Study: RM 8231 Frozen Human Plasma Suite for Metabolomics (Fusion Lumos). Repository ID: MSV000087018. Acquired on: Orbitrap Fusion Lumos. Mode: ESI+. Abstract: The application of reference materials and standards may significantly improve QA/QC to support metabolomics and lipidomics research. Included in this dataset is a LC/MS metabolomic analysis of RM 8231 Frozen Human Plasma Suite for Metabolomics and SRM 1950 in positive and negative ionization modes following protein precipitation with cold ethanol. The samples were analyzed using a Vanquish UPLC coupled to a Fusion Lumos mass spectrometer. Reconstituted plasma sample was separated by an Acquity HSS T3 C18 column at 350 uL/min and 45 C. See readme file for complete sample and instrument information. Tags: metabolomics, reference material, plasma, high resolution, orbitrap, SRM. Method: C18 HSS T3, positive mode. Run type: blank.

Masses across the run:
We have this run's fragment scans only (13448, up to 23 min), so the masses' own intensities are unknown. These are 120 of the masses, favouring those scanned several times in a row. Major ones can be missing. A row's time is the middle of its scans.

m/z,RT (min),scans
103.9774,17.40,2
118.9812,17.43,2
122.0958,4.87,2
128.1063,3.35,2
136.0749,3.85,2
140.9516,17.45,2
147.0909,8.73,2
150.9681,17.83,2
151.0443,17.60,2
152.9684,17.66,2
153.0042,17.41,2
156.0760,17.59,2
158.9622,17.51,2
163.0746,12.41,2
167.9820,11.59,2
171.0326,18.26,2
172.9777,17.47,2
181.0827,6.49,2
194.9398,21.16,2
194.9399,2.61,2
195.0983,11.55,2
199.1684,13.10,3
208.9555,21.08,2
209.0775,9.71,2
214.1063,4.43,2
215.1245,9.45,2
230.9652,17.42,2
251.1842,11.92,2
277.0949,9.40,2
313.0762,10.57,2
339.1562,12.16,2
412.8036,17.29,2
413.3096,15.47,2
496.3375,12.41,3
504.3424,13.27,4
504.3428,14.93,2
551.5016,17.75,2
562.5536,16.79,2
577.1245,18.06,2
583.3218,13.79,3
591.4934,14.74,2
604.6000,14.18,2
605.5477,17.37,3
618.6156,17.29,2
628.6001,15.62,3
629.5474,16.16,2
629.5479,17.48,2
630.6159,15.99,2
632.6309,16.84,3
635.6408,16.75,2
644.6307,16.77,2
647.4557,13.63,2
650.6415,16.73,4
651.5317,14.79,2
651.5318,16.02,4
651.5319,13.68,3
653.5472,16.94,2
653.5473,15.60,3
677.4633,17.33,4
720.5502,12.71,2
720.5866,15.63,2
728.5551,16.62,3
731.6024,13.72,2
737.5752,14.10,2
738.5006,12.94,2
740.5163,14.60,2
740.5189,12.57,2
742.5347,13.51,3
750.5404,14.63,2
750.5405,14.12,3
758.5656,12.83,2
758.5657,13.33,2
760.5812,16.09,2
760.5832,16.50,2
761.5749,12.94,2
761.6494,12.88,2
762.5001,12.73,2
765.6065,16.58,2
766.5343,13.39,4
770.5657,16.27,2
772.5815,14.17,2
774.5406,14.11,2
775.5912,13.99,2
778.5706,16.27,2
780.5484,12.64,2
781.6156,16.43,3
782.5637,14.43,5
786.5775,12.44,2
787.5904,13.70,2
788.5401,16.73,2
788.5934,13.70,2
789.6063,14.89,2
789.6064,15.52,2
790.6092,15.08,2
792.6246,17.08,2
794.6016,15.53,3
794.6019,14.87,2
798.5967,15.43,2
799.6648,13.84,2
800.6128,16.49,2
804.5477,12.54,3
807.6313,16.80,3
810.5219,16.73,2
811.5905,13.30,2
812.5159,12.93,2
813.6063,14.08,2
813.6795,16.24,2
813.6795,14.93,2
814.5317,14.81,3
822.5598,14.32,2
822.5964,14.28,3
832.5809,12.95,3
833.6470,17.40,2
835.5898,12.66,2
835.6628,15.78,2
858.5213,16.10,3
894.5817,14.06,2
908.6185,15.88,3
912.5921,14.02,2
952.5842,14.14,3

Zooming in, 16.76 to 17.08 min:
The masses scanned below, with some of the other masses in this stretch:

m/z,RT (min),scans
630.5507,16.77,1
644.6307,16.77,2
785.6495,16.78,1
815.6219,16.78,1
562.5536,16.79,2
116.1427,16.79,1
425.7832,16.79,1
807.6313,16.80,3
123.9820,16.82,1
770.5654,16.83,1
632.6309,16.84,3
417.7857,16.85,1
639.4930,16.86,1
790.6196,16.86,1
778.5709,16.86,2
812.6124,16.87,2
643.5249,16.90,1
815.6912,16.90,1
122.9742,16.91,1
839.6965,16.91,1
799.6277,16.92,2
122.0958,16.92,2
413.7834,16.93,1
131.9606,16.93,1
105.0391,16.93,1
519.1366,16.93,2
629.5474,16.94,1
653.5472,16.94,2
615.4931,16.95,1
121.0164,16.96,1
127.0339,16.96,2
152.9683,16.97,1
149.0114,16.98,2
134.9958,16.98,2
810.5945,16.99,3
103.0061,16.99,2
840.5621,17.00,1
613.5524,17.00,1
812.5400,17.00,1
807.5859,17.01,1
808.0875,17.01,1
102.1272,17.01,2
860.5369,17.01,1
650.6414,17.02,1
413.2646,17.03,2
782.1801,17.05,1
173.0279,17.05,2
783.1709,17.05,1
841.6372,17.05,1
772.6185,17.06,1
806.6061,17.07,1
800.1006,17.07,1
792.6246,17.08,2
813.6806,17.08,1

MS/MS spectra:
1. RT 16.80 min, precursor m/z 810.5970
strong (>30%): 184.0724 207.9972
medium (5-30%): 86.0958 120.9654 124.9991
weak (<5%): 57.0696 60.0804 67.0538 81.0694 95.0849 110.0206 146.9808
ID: Likely formula C46H84NO8P ([M+H]+, ion C46H85NO8P+). (p = 0.84). Class: Glycerophospholipids.
Peak assignments:
184.0724 C5H15NO4P+
124.9991 C2H6O4P+
95.0849 C7H11+
86.0958 C5H12N+
57.0696 C4H9+

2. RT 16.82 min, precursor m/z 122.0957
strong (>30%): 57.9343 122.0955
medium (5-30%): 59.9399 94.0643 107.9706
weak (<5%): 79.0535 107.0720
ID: Tentative composition C8H12N+. Some main peaks are unassigned, so the spectrum may be mixed.

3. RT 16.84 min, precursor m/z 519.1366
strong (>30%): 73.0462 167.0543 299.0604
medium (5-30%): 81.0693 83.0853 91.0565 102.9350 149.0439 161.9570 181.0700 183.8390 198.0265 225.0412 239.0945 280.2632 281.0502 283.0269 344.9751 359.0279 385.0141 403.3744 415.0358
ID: By mass alone: 83.0853 C6H11+, 81.0693 C6H9+.

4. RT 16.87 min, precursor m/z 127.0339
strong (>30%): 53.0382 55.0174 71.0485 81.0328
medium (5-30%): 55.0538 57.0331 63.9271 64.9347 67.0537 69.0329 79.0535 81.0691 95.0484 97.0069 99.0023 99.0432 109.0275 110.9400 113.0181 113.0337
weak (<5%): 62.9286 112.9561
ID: Precursor loses C2H4 to 99.0023. By mass alone: 67.0537 C5H7+, 53.0382 C4H5+.

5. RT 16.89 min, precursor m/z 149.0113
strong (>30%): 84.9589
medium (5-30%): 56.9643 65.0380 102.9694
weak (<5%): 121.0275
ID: Probably not a sample metabolite as such: calcium adduct ion, CaC3H9O4+. (p = 0.96)

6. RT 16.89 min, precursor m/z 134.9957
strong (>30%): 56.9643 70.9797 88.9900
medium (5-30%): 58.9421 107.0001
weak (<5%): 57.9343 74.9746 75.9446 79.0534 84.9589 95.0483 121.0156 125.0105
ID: Probably not a sample metabolite as such: calcium adduct ion, CaC2H7O4+. (p = 0.93)

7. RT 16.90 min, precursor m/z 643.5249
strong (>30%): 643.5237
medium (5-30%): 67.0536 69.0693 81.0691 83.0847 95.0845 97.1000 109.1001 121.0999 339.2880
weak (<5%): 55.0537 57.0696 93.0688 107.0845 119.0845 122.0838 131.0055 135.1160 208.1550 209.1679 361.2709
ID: Likely formula C39H72O5 ([M+Na]+, ion C39H72NaO5+). (p = 0.88). Class: Glycerolipids.
Peak assignments:
643.5237 C39H72NaO5+ precursor
361.2709 C23H37O3+
339.2880 C21H39O3+
135.1160 C10H15+
121.0999 C9H13+
119.0845 C9H11+
109.1001 C8H13+
107.0845 C8H11+
97.1000 C7H13+
95.0845 C7H11+
93.0688 C7H9+
83.0847 C6H11+
81.0691 C6H9+
69.0693 C5H9+
67.0536 C5H7+
57.0696 C4H9+
55.0537 C4H7+

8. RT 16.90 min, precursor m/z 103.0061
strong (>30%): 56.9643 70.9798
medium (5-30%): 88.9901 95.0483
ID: Probably not a sample metabolite as such: calcium adduct ion, CaC2H7O2+. (p = 0.87)

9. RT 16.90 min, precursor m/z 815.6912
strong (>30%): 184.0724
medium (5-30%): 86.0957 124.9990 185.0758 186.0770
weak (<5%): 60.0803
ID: Lipid SM 42:1;O2 (C47H95N2O6P, [M+H]+); chains and positions are not fixed. (p = 0.94).
Peak assignments:
184.0724 C5H15NO4P+
124.9990 C2H6O4P+
86.0957 C5H12N+

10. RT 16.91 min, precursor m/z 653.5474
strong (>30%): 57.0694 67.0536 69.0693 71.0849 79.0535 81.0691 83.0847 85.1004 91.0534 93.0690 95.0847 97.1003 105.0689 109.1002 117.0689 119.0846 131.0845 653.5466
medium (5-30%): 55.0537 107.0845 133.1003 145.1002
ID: Likely formula C43H74O5 ([M+H-H2O]+, ion C43H73O4+). (p = 0.88).
Peak assignments:
653.5466 C43H73O4+ precursor
145.1002 C11H13+
133.1003 C10H13+
131.0845 C10H11+
119.0846 C9H11+
117.0689 C9H9+
109.1002 C8H13+
107.0845 C8H11+
105.0689 C8H9+
97.1003 C7H13+
95.0847 C7H11+
93.0690 C7H9+
91.0534 C7H7+
85.1004 C6H13+
83.0847 C6H11+
81.0691 C6H9+
79.0535 C6H7+
71.0849 C5H11+
69.0693 C5H9+
67.0536 C5H7+
57.0694 C4H9+
55.0537 C4H7+

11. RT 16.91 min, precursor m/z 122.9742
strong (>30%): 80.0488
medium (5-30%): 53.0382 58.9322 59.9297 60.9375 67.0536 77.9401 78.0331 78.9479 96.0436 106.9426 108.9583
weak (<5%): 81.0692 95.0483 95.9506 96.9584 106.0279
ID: Unknown.

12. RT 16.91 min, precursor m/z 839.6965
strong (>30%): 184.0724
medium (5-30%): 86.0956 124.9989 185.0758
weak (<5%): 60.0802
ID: sphingomyelin; SM 44:3;O2; C49H95N2O6P; [M+H]+.
Peak assignments:
184.0724 C5H15NO4P+
124.9989 C2H6O4P+
86.0956 C5H12N+

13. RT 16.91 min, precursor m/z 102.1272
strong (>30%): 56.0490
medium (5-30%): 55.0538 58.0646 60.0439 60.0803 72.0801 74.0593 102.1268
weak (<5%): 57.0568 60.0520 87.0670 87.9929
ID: Likely formula C6H15N ([M+H]+, ion C6H16N+).

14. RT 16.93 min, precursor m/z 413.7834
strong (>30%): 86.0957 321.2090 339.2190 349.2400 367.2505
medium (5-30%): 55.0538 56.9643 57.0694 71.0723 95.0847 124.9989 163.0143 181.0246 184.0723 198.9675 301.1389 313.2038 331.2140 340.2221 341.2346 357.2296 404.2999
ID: By mass alone: 95.0847 C7H11+, 86.0957 C5H12N+, 57.0694 C4H9+, 55.0538 C4H7+.

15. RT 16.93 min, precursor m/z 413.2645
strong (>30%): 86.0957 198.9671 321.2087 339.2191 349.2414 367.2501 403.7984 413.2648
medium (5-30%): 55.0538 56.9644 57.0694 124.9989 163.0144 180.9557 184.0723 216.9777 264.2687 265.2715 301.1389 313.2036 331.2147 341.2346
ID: By mass alone: 86.0957 C5H12N+, 57.0694 C4H9+, 55.0538 C4H7+.

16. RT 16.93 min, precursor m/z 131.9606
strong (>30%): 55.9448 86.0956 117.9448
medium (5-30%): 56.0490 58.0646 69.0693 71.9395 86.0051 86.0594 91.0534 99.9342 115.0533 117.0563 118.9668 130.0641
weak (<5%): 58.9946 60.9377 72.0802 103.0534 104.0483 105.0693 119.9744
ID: Likely inorganic or metal-containing ion. This scan alone may not settle the call. (p = 0.78)

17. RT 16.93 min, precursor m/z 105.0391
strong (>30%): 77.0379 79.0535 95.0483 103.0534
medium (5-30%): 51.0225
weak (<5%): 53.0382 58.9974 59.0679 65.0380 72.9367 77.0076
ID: No confident match or formula.

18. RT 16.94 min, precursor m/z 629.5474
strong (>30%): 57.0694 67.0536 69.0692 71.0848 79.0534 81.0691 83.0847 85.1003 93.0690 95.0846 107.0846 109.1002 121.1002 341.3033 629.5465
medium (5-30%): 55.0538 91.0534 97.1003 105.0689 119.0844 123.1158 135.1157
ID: Tentative composition C41H73O4+. (p = 0.74).
Peak assignments:
629.5465 C41H73O4+ precursor
341.3033 C21H41O3+
135.1157 C10H15+
123.1158 C9H15+
121.1002 C9H13+
119.0844 C9H11+
109.1002 C8H13+
107.0846 C8H11+
105.0689 C8H9+
97.1003 C7H13+
95.0846 C7H11+
93.0690 C7H9+
91.0534 C7H7+
85.1003 C6H13+
83.0847 C6H11+
81.0691 C6H9+
79.0534 C6H7+
71.0848 C5H11+
69.0692 C5H9+
67.0536 C5H7+
57.0694 C4H9+
55.0538 C4H7+

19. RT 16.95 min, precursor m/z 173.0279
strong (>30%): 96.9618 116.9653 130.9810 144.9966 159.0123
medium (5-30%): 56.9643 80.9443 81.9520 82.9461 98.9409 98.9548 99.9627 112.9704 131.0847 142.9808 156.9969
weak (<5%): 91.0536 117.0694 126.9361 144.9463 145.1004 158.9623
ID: Likely inorganic or metal-containing ion. This scan alone may not settle the call. (p = 0.78)

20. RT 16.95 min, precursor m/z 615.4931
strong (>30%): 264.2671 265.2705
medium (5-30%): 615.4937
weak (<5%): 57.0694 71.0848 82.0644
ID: Tentative composition C39H67O5+. This scan alone may not settle the call. Some main peaks are unassigned, so the spectrum may be mixed.

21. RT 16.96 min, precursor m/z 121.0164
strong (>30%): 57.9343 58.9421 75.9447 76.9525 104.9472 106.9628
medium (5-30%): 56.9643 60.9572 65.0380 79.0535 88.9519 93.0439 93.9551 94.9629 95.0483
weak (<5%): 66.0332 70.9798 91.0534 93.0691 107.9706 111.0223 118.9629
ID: Likely inorganic or metal-containing ion. (p = 0.80)

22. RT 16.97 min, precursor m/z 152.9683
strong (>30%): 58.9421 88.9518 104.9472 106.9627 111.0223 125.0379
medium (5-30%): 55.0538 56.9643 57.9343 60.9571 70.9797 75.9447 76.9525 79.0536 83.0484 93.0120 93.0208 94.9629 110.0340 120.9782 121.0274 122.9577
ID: Precursor loses CH2O to 122.9577, CH2O2 to 106.9627, CH2O2 + H2O to 88.9518.

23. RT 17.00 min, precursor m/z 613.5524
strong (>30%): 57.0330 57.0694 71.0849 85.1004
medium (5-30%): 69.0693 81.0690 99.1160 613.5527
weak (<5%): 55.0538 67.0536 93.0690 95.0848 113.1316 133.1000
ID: Formula candidates: C41H73O3+ 0.87. If right, neutral C41H72O3, [M+H]+. If C41H73O3+: fragments: 133.1000 C10H13+, 99.1160 C7H15+, 95.0848 C7H11+, 85.1004 C6H13+, 81.0690 C6H9+, 71.0849 C5H11+, 69.0693 C5H9+, 67.0536 C5H7+, 57.0694 C4H9+, 57.0330 C3H5O+.

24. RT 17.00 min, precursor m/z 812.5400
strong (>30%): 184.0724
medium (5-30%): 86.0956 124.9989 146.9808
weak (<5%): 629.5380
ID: Likely formula C44H78NO10P ([M+H]+, ion C44H79NO10P+). (p = 0.71). Class: Glycerophospholipids.
Peak assignments:
184.0724 C5H15NO4P+
124.9989 C2H6O4P+
86.0956 C5H12N+

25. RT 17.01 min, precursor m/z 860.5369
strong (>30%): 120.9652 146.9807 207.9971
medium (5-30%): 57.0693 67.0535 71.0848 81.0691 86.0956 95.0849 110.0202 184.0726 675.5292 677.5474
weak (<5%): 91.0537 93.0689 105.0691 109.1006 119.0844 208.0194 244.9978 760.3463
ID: A weak lead: PS 40:5, C46H80NO10P, [M+Na]+. (p = 0.69).
Peak assignments:
677.5474 C45H73O4+
207.9971 C3H8NNaO6P+
146.9807 C2H5NaO4P+
119.0844 C9H11+
110.0202 C3H5NNaO2+
95.0849 C7H11+
86.0956 C5H12N+
81.0691 C6H9+
71.0848 C5H11+
67.0535 C5H7+
57.0693 C4H9+

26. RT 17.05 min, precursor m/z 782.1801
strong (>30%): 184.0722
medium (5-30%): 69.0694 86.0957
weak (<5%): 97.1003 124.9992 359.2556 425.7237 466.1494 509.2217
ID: By mass alone: 86.0957 C5H12N+, 69.0694 C5H9+.

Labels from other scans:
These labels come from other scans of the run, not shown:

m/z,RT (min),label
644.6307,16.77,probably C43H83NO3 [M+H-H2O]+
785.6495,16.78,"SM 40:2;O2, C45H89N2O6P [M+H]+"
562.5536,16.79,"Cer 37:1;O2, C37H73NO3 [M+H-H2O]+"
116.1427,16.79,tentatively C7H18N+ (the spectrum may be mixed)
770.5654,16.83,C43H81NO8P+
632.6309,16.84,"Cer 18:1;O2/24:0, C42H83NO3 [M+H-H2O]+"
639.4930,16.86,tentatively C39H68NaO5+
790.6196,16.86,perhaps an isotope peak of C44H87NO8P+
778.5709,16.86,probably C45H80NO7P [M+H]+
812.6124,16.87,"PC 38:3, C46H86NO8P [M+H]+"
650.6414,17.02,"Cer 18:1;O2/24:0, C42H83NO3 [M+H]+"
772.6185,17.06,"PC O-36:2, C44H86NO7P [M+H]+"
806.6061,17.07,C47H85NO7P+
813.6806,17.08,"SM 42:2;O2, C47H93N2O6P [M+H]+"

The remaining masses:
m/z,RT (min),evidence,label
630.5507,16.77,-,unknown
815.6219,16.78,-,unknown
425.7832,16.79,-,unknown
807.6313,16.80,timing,probably [M+Na]+ of the molecule that gives 785.6495 (SM 40:2;O2)
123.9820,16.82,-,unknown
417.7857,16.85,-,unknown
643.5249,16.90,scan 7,probably C39H72O5 [M+Na]+
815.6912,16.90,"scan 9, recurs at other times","SM 42:1;O2, C47H95N2O6P [M+H]+ (perhaps background, or a peak's tail)"
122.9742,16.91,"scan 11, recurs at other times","unknown (perhaps background, or a peak's tail)"
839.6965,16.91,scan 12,"SM 44:3;O2, C49H95N2O6P [M+H]+"
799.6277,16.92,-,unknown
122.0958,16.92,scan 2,tentatively C8H12N+ (the spectrum may be mixed)
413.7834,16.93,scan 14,unknown
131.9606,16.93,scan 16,probably an inorganic or metal-containing ion
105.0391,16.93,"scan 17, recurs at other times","unknown (perhaps background, or a peak's tail)"
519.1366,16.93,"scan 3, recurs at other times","unknown (perhaps background, or a peak's tail)"
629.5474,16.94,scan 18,tentatively C41H73O4+
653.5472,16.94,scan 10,probably C43H74O5 [M+H-H2O]+
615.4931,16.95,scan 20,tentatively C39H67O5+ (the spectrum may be mixed)
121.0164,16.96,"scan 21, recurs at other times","probably an inorganic or metal-containing ion (perhaps background, or a peak's tail)"
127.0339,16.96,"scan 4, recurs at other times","unknown (perhaps background, or a peak's tail)"
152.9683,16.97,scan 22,unknown
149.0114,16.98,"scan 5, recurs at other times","probably a calcium adduct ion (perhaps background, or a peak's tail)"
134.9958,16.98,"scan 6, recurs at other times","probably a calcium adduct ion (perhaps background, or a peak's tail)"
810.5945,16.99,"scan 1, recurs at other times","probably C46H84NO8P [M+H]+ (perhaps background, or a peak's tail)"
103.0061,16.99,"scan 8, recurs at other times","probably a calcium adduct ion (perhaps background, or a peak's tail)"
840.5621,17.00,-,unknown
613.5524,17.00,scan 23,unknown
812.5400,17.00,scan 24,probably C44H78NO10P [M+H]+
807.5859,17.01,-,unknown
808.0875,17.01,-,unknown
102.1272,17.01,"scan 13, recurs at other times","probably C6H15N [M+H]+ (perhaps background, or a peak's tail)"
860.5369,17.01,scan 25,"tentatively PS 40:5, C46H80NO10P [M+Na]+"
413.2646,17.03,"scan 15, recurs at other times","unknown (perhaps background, or a peak's tail)"
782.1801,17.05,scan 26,unknown
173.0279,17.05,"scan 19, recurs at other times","probably an inorganic or metal-containing ion (perhaps background, or a peak's tail)"
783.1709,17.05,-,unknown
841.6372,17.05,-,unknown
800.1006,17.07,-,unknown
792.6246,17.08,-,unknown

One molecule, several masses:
- At 16.78 min, 2 masses probably come from one molecule, SM 40:2;O2 (C45H89N2O6P): 785.6495 [M+H]+ and 807.6313 [M+Na]+.